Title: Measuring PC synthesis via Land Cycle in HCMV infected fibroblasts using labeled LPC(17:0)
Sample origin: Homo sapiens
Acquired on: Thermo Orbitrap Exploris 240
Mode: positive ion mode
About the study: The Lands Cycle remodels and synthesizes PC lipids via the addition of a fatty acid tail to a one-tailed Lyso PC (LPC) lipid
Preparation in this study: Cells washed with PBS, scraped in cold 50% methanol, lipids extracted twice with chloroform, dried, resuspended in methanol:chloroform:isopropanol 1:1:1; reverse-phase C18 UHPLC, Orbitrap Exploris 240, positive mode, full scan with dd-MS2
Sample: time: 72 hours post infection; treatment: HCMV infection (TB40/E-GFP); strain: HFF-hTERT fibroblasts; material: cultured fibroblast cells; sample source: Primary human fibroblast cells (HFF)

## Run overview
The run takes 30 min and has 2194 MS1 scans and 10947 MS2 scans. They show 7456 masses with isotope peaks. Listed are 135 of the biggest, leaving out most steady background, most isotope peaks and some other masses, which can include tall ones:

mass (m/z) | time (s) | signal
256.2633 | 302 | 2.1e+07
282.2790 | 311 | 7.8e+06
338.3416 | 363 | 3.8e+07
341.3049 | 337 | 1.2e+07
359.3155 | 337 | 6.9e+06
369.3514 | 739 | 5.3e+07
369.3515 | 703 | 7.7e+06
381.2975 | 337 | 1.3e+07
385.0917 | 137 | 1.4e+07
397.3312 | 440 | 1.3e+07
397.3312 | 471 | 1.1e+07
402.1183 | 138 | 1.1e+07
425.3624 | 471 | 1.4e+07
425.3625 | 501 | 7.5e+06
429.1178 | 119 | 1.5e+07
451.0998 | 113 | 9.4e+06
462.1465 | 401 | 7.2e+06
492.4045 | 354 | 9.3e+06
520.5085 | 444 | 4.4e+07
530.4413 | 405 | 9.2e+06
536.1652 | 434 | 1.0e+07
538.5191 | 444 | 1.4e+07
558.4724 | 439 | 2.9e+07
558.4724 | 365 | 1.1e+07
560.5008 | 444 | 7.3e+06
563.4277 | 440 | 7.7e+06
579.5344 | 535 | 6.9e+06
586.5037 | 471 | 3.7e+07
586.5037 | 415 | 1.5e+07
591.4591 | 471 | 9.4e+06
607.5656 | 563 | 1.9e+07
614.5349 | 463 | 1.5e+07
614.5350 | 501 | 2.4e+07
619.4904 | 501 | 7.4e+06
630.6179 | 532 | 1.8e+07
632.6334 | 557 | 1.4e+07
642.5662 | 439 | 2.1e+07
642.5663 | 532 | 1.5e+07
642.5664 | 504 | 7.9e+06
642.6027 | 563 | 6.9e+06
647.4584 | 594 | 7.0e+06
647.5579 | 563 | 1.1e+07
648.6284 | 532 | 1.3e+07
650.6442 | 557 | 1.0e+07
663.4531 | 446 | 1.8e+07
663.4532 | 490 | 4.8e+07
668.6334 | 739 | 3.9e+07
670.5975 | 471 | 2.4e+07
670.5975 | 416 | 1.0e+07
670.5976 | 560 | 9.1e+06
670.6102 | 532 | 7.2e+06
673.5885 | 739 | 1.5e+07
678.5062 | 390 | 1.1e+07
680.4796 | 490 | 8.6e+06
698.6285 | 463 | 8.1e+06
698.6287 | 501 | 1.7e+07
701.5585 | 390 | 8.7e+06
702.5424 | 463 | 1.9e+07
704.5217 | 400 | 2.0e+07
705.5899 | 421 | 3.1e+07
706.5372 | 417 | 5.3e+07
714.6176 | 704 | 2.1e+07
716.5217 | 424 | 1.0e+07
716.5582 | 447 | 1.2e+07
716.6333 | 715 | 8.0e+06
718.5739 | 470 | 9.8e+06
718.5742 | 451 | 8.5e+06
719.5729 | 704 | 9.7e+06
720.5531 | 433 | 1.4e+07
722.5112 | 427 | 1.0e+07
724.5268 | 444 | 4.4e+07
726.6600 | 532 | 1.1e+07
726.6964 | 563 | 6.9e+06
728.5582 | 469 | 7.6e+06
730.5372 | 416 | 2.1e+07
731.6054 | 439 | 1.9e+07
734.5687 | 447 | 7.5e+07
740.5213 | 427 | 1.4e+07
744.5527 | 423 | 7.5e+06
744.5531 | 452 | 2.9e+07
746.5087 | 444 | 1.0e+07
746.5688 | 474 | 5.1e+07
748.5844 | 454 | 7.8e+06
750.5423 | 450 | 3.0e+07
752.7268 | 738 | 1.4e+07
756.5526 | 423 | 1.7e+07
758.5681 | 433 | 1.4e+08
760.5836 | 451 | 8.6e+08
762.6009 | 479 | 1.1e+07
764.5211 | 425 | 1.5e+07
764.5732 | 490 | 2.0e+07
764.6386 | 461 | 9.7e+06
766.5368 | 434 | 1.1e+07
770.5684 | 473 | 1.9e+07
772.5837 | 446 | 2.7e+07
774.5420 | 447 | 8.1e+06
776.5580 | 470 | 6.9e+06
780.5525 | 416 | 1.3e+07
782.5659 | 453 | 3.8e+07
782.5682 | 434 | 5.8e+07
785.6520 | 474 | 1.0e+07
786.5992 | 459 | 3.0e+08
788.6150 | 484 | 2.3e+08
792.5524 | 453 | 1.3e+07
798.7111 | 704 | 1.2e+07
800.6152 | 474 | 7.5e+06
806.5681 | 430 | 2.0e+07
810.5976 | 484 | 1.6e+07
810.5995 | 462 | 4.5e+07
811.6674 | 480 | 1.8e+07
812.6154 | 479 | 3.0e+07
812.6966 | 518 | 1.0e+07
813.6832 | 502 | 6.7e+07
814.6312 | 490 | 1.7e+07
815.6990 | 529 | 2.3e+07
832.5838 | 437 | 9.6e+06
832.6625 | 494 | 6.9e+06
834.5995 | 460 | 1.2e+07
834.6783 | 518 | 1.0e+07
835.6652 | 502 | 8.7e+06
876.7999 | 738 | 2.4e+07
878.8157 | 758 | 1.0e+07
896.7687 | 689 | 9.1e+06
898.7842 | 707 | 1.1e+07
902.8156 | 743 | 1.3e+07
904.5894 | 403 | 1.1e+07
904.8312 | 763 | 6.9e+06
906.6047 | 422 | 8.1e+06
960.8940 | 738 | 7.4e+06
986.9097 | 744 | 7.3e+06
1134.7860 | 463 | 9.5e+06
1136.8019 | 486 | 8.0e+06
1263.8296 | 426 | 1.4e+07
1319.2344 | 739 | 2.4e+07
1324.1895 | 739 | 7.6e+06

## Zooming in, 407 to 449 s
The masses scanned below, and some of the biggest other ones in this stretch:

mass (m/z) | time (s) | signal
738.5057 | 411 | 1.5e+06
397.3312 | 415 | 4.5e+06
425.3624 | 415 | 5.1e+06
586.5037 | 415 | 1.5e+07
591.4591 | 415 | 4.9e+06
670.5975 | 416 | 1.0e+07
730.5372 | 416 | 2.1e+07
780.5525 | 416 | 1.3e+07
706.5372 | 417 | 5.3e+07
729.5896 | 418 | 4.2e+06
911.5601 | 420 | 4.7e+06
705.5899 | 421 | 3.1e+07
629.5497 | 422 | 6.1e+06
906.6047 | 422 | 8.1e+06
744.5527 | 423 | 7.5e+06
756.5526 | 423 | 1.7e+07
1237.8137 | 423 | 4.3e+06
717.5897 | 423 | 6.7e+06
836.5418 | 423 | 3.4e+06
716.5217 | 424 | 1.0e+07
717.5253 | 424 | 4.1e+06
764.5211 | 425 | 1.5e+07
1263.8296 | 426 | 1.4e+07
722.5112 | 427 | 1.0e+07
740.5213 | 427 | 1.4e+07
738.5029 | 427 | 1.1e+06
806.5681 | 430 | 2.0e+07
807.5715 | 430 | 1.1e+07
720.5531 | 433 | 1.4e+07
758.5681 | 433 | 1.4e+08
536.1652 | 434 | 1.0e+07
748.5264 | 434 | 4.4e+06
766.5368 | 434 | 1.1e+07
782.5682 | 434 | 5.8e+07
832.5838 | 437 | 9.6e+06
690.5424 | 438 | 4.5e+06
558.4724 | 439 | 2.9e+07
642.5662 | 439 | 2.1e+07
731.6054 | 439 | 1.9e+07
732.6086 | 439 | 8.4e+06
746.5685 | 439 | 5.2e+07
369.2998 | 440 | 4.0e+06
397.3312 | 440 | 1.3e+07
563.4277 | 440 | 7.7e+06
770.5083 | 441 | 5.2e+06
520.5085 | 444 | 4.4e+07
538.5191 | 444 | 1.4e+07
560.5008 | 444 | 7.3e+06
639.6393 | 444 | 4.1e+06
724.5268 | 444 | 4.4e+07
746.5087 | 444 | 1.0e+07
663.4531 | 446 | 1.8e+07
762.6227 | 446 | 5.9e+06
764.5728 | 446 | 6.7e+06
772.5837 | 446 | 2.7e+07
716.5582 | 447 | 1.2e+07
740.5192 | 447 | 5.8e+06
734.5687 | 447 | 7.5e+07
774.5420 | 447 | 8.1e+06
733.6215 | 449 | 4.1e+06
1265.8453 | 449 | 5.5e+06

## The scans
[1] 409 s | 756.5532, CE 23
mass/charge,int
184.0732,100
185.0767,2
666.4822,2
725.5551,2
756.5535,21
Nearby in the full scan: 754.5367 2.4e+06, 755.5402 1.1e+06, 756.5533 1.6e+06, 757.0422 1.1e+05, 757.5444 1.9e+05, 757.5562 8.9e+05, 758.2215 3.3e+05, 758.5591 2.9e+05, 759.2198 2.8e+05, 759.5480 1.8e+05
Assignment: Lipid PC 34:3 (C42H78NO8P, [M+H]+); chains and positions are not fixed. (p = 0.95).
Fragment ions: 756.5535 = C42H79NO8P+ precursor; 184.0732 = C5H15NO4P+

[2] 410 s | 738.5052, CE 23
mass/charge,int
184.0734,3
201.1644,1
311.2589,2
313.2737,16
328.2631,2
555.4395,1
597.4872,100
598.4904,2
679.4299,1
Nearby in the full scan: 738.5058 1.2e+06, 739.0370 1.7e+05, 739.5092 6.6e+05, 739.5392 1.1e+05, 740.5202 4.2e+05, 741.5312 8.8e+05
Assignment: Lipid: PE 36:5 (C41H72NO8P, [M+H]+).
Fragment ions: 597.4872 = C39H65O4+ (loss of C2H8NO4P); 313.2737 = C19H37O3+

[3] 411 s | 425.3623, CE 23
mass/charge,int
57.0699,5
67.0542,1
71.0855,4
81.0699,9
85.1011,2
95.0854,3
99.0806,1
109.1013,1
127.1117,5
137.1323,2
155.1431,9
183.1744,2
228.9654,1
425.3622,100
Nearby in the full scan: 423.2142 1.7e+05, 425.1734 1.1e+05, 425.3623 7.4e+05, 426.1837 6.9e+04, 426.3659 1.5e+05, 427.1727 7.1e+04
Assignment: Composition C26H49O4+; not identified further. May be an in-source fragment. (p = 1.00).
Fragment ions: 425.3622 = C26H49O4+ precursor; 183.1744 = C12H23O+; 155.1431 = C10H19O+; 137.1323 = C10H17+; 127.1117 = C8H15O+; 109.1013 = C8H13+; 99.0806 = C6H11O+; 95.0854 = C7H11+; 85.1011 = C6H13+; 81.0699 = C6H9+; 71.0855 = C5H11+; 67.0542 = C5H7+; 57.0699 = C4H9+

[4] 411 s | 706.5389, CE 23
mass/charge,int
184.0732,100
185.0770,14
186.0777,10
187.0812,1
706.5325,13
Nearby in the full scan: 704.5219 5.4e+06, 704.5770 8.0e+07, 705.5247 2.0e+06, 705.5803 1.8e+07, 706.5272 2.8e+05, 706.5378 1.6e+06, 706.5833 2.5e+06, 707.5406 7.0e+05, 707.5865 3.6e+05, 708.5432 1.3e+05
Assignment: Likely formula C38H76NO8P ([M+H]+, ion C38H77NO8P+). (p = 0.97). Likely class: Glycerophospholipids.
Fragment ions: 706.5325 = C38H77NO8P+ precursor; 184.0732 = C5H15NO4P+

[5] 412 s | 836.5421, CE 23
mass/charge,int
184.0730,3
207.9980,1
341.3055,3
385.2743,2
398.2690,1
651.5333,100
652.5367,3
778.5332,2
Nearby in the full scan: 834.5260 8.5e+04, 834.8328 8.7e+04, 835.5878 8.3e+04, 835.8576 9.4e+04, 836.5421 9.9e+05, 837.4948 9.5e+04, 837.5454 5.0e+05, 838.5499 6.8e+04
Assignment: [M+H]+ of PS 40:6, C46H78NO10P (rule-based lipid annotation).

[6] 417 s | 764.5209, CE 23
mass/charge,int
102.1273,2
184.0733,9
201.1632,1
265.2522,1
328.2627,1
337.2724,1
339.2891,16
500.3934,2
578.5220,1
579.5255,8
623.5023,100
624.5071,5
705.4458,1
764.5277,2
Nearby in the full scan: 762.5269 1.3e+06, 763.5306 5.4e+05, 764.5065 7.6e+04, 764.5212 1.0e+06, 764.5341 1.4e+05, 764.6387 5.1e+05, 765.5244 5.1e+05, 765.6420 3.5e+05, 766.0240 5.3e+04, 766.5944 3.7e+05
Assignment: Composition C43H75NO8P+; not identified further. (p = 0.98). Likely class: Glycerophospholipids.
Fragment ions: 764.5277 = C43H75NO8P+ precursor; 623.5023 = C41H67O4+ (loss of C2H8NO4P); 339.2891 = C21H39O3+; 184.0733 = C5H15NO4P+

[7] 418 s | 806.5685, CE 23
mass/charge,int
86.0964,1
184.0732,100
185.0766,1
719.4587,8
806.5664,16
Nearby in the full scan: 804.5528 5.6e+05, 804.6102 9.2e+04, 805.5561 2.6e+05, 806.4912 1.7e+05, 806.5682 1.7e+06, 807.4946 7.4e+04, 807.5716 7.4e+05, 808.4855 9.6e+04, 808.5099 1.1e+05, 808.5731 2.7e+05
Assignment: Lipid PC 38:6 (C46H80NO8P, [M+H]+); chains and positions are not fixed. (p = 0.97).
Fragment ions: 806.5664 = C46H81NO8P+ precursor; 184.0732 = C5H15NO4P+

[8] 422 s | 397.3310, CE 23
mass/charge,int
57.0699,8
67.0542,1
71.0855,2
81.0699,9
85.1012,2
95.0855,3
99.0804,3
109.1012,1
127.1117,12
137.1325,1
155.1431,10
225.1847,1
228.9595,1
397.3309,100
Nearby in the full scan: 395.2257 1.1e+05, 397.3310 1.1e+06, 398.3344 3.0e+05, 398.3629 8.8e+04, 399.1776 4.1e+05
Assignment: Composition C24H45O4+; not identified further. (p = 0.99). Likely class: Fatty Acyls.
Fragment ions: 397.3309 = C24H45O4+ precursor; 225.1847 = C14H25O2+ (loss of C10H20O2); 155.1431 = C10H19O+; 137.1325 = C10H17+; 127.1117 = C8H15O+; 109.1012 = C8H13+; 99.0804 = C6H11O+; 95.0855 = C7H11+; 85.1012 = C6H13+; 81.0699 = C6H9+; 71.0855 = C5H11+; 67.0542 = C5H7+; 57.0699 = C4H9+

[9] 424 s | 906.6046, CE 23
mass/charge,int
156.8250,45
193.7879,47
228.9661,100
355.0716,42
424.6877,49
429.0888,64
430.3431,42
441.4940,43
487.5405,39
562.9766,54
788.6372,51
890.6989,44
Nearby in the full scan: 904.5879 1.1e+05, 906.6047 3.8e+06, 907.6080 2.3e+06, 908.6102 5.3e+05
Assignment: Composition C47H89NO13P+; not identified further. This ion alone may not settle the call. Some main peaks are unassigned, so the spectrum may be mixed.

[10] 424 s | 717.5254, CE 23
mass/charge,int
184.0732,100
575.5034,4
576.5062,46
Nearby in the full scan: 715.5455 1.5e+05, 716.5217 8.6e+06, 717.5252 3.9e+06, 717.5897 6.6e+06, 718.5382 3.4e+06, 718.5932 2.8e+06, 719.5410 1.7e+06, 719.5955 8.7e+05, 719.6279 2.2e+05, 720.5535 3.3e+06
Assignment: Composition C39H75NO8P+; not identified further. (p = 0.98) Likely class: Glycerophospholipids. The selected precursor is its M+1 isotope peak. The spectrum may be mixed.

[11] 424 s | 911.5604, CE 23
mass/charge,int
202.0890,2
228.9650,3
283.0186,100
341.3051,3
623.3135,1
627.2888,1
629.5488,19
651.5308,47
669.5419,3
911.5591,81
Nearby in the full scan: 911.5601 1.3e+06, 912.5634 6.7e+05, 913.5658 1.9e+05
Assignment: Lipid PI 38:3 (C47H85O13P, [M+Na]+); chains and positions are not fixed. (p = 0.96).
Fragment ions: 911.5591 = C47H85NaO13P+ precursor; 283.0186 = C6H13NaO9P+

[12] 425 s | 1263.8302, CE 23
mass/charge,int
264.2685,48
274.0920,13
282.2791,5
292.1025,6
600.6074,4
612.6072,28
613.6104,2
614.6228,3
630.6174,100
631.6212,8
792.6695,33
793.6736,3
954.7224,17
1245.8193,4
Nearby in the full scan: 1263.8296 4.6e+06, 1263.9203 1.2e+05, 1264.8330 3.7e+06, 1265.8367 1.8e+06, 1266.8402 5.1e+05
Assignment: Composition C65H119N2O21+; not identified further. Some main peaks are unassigned, so the spectrum may be mixed.

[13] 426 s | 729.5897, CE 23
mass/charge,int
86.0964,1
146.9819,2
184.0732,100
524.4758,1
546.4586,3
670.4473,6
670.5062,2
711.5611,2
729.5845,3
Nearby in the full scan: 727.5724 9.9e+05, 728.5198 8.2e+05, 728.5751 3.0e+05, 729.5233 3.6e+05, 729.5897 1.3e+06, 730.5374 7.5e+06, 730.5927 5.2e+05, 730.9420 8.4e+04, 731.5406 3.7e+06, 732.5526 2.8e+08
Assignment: Lipid SM 36:2;O2 (C41H81N2O6P, [M+H]+); chains and positions are not fixed. (p = 0.98).
Fragment ions: 729.5845 = C41H82N2O6P+ precursor; 184.0732 = C5H15NO4P+

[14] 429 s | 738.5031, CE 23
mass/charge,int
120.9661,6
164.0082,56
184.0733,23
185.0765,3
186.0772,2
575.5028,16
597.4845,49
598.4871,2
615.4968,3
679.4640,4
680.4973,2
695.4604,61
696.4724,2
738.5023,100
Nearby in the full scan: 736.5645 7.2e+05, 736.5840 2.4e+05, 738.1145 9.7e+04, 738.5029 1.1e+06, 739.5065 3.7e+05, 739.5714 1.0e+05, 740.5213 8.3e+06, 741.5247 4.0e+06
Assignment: Composition C39H74NNaO8P+; not identified further. (p = 0.95). Likely class: Glycerophospholipids.
Fragment ions: 738.5023 = C39H74NNaO8P+ precursor; 695.4604 = C37H69NaO8P+ (loss of C2H5N); 615.4968 = C37H68NaO5+ (loss of C2H6NO3P); 597.4845 = C37H66NaO4+ (loss of C2H8NO4P); 575.5028 = C37H67O4+ (loss of C2H7NNaO4P); 164.0082 = C2H8NNaO4P+

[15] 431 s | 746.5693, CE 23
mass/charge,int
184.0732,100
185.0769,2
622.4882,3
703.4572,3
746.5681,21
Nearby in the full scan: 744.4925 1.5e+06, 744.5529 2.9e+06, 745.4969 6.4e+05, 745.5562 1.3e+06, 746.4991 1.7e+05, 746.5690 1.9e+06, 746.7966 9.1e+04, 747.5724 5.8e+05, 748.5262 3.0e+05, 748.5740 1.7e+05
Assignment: Likely formula C41H80NO8P ([M+H]+, ion C41H81NO8P+). (p = 0.98).
Fragment ions: 746.5681 = C41H81NO8P+ precursor; 184.0732 = C5H15NO4P+

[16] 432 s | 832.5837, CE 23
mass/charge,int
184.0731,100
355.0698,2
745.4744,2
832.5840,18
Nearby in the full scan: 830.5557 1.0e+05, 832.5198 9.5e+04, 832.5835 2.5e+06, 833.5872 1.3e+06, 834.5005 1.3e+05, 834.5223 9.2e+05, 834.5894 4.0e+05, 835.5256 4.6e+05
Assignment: Likely formula C48H82NO8P ([M+H]+, ion C48H83NO8P+). (p = 0.98). Likely class: Glycerophospholipids.
Fragment ions: 832.5840 = C48H83NO8P+ precursor; 184.0731 = C5H15NO4P+

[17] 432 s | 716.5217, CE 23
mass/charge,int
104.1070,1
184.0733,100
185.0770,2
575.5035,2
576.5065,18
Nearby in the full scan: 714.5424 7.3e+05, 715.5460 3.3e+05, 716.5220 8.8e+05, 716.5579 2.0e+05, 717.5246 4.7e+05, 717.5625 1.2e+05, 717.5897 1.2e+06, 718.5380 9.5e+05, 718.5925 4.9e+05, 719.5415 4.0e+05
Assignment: Composition C39H75NO8P+; not identified further. (p = 0.99). Likely class: Glycerophospholipids.
Fragment ions: 184.0733 = C5H15NO4P+

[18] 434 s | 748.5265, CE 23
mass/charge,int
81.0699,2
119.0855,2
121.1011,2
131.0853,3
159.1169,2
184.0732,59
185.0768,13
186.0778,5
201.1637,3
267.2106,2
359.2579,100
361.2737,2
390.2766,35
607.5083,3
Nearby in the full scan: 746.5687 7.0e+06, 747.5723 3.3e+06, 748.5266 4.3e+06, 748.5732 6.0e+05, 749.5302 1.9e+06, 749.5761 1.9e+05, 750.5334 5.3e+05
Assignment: Composition C43H75NO7P+; not identified further. (p = 1.00). Likely class: Glycerophospholipids.
Fragment ions: 390.2766 = C20H41NO4P+; 359.2579 = C23H35O3+; 184.0732 = C5H15NO4P+

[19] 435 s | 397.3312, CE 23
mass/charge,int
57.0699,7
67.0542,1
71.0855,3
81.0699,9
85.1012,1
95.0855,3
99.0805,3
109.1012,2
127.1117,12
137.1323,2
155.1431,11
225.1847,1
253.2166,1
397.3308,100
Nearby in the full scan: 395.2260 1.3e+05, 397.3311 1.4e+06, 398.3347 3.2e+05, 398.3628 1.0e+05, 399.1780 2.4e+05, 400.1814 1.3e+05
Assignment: Composition C24H45O4+; not identified further. (p = 0.99). Likely class: Fatty Acyls. May be an in-source fragment.
Fragment ions: 397.3308 = C24H45O4+ precursor; 253.2166 = C16H29O2+ (loss of C8H16O2); 225.1847 = C14H25O2+ (loss of C10H20O2); 155.1431 = C10H19O+; 137.1323 = C10H17+; 127.1117 = C8H15O+; 109.1012 = C8H13+; 99.0805 = C6H11O+; 95.0855 = C7H11+; 85.1012 = C6H13+; 81.0699 = C6H9+; 71.0855 = C5H11+; 67.0542 = C5H7+; 57.0699 = C4H9+

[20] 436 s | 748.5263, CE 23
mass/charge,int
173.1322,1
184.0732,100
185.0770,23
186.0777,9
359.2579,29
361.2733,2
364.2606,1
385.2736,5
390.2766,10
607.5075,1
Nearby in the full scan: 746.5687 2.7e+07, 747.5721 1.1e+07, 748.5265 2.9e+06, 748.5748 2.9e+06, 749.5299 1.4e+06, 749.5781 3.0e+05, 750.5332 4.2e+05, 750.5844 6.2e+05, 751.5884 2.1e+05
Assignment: Composition C43H75NO7P+; not identified further. (p = 1.00). Likely class: Glycerophospholipids.
Fragment ions: 390.2766 = C20H41NO4P+; 385.2736 = C25H37O3+; 359.2579 = C23H35O3+; 184.0732 = C5H15NO4P+

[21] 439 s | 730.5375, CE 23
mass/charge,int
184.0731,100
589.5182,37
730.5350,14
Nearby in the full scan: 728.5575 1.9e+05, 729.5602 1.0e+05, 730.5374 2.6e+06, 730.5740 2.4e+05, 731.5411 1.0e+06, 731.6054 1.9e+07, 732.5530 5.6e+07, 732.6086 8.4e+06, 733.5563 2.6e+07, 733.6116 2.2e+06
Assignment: Composition C40H77NO8P+; not identified further. (p = 0.99). Likely class: Glycerophospholipids.
Fragment ions: 730.5350 = C40H77NO8P+ precursor; 589.5182 = C38H69O4+ (loss of C2H8NO4P); 184.0731 = C5H15NO4P+

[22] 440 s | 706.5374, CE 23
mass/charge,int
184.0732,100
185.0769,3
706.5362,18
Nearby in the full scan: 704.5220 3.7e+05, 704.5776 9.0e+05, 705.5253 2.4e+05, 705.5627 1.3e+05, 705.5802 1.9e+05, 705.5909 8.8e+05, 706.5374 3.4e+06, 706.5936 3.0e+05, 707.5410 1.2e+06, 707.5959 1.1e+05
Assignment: Lipid PC 30:0 (C38H76NO8P, [M+H]+); chains and positions are not fixed. (p = 0.94).
Fragment ions: 706.5362 = C38H77NO8P+ precursor; 184.0732 = C5H15NO4P+

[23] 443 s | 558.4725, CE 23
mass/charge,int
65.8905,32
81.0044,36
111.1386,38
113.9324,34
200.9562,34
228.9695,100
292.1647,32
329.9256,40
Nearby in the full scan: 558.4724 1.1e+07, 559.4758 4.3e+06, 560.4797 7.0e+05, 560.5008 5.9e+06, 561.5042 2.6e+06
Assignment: Tentative composition C32H64NO6+. A better scan would help confirm this. Some main peaks are unassigned, so the spectrum may be mixed.

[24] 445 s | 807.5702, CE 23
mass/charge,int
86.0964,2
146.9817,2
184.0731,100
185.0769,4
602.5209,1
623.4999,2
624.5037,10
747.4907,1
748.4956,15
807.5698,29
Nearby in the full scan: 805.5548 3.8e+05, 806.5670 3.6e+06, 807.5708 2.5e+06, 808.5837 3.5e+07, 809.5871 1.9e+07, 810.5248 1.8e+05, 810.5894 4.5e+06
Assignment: Probably PC 38:6, C46H80NO8P, as [M+H]+. The selected precursor is its M+1 isotope peak. (p = 0.88)

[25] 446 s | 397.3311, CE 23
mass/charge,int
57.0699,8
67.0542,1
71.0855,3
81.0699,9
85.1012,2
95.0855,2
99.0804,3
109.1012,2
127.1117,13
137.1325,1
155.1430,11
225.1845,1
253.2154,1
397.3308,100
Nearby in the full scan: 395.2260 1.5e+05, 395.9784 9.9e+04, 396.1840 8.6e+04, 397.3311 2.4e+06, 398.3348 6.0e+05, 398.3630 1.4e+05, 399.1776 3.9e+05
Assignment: Composition C24H45O4+; not identified further. (p = 0.99). Likely class: Fatty Acyls.
Candidates for C24H46O5 [M+H-H2O]+, with the chance of each: 0.18 [2-(hydroxymethyl)-2-(octanoyloxymethyl)butyl] decanoate, CCCCCCCCCC(=O)OCC(CC)(CO)COC(=O)CCCCCCC; 0.82 other
Fragment ions: 397.3308 = C24H45O4+ precursor; 253.2154 = C16H29O2+ (loss of C8H16O2); 225.1845 = C14H25O2+ (loss of C10H20O2); 155.1430 = C10H19O+; 137.1325 = C10H17+; 127.1117 = C8H15O+; 109.1012 = C8H13+; 99.0804 = C6H11O+; 95.0855 = C7H11+; 85.1012 = C6H13+; 81.0699 = C6H9+; 71.0855 = C5H11+; 67.0542 = C5H7+; 57.0699 = C4H9+

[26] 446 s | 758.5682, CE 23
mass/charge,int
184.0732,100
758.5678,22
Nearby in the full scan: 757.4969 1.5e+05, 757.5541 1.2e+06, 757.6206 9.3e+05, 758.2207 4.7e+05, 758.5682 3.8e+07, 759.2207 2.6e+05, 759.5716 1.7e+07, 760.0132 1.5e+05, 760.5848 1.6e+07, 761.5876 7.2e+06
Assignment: Likely formula C42H80NO8P ([M+H]+, ion C42H81NO8P+). A better scan would help confirm this. (p = 0.91).
Fragment ions: 758.5678 = C42H81NO8P+ precursor; 184.0732 = C5H15NO4P+

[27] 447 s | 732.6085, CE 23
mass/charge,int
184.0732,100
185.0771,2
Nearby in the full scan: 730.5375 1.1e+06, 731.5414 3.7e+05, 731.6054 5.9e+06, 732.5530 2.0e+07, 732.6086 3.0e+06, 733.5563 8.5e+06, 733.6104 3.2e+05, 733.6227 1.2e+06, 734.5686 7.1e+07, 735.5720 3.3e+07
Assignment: Composition C41H84N2O6P+; not identified further. (p = 0.98) Likely class: Sphingolipids. The selected precursor is its M+1 isotope peak. The spectrum may be mixed.

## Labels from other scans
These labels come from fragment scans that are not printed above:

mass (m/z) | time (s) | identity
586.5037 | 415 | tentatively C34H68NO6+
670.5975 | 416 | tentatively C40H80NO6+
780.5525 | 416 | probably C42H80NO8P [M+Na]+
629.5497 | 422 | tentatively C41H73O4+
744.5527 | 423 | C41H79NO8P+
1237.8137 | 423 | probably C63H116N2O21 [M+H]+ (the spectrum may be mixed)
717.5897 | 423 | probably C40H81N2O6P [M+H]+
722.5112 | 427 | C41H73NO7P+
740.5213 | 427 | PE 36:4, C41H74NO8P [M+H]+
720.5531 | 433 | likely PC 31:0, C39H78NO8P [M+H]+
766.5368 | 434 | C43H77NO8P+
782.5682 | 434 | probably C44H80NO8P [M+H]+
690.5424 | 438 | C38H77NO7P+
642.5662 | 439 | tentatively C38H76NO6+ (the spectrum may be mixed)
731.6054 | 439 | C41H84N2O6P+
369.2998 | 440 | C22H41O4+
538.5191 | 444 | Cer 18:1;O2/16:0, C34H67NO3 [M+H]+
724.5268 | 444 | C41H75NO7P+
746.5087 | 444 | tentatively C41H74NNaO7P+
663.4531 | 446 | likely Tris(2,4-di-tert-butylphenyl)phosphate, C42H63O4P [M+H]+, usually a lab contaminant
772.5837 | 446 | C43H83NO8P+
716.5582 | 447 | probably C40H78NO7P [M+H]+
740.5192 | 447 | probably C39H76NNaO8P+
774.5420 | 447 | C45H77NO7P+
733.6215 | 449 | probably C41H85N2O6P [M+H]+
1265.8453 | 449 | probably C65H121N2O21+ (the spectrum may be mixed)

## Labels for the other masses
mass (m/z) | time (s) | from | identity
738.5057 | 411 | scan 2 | PE 36:5, C41H72NO8P [M+H]+
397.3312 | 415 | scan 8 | C24H45O4+
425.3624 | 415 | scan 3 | C26H49O4+
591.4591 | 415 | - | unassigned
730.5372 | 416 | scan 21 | C40H77NO8P+
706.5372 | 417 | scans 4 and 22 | PC 30:0, C38H76NO8P [M+H]+
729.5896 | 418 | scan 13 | SM 36:2;O2, C41H81N2O6P [M+H]+
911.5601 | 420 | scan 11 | PI 38:3, C47H85O13P [M+Na]+
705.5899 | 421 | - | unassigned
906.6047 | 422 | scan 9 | probably C47H89NO13P+ (the spectrum may be mixed)
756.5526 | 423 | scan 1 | PC 34:3, C42H78NO8P [M+H]+
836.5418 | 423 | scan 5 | PS 40:6, C46H78NO10P [M+H]+
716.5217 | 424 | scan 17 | C39H75NO8P+
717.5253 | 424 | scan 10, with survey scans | probably an isotope peak of 716.5217
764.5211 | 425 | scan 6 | C43H75NO8P+
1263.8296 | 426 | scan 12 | probably C65H119N2O21+ (the spectrum may be mixed)
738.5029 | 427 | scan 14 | C39H74NNaO8P+
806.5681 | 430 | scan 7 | PC 38:6, C46H80NO8P [M+H]+
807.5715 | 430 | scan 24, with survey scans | probably an isotope peak of 806.5681
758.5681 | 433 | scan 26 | probably C42H80NO8P [M+H]+
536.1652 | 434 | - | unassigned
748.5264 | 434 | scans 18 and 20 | C43H75NO7P+
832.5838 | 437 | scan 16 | probably C48H82NO8P [M+H]+
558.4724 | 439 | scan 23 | tentatively C32H64NO6+ (the spectrum may be mixed)
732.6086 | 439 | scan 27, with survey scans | probably an isotope peak of 731.6054
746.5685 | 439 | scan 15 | probably C41H80NO8P [M+H]+
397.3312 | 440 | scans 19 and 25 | C24H45O4+
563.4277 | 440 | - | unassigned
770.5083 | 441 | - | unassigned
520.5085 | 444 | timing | probably [M+H-H2O]+ of the molecule that gives 538.5191 (Cer 18:1;O2/16:0)
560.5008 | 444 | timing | probably [M+Na]+ of the molecule that gives 538.5191 (Cer 18:1;O2/16:0)
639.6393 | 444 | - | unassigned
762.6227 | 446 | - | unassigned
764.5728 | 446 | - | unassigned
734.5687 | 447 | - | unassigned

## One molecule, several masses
- At 444 s, 3 masses probably come from one molecule, Cer 18:1;O2/16:0 (C34H67NO3): 538.5191 [M+H]+, 560.5008 [M+Na]+ and 520.5085 [M+H-H2O]+.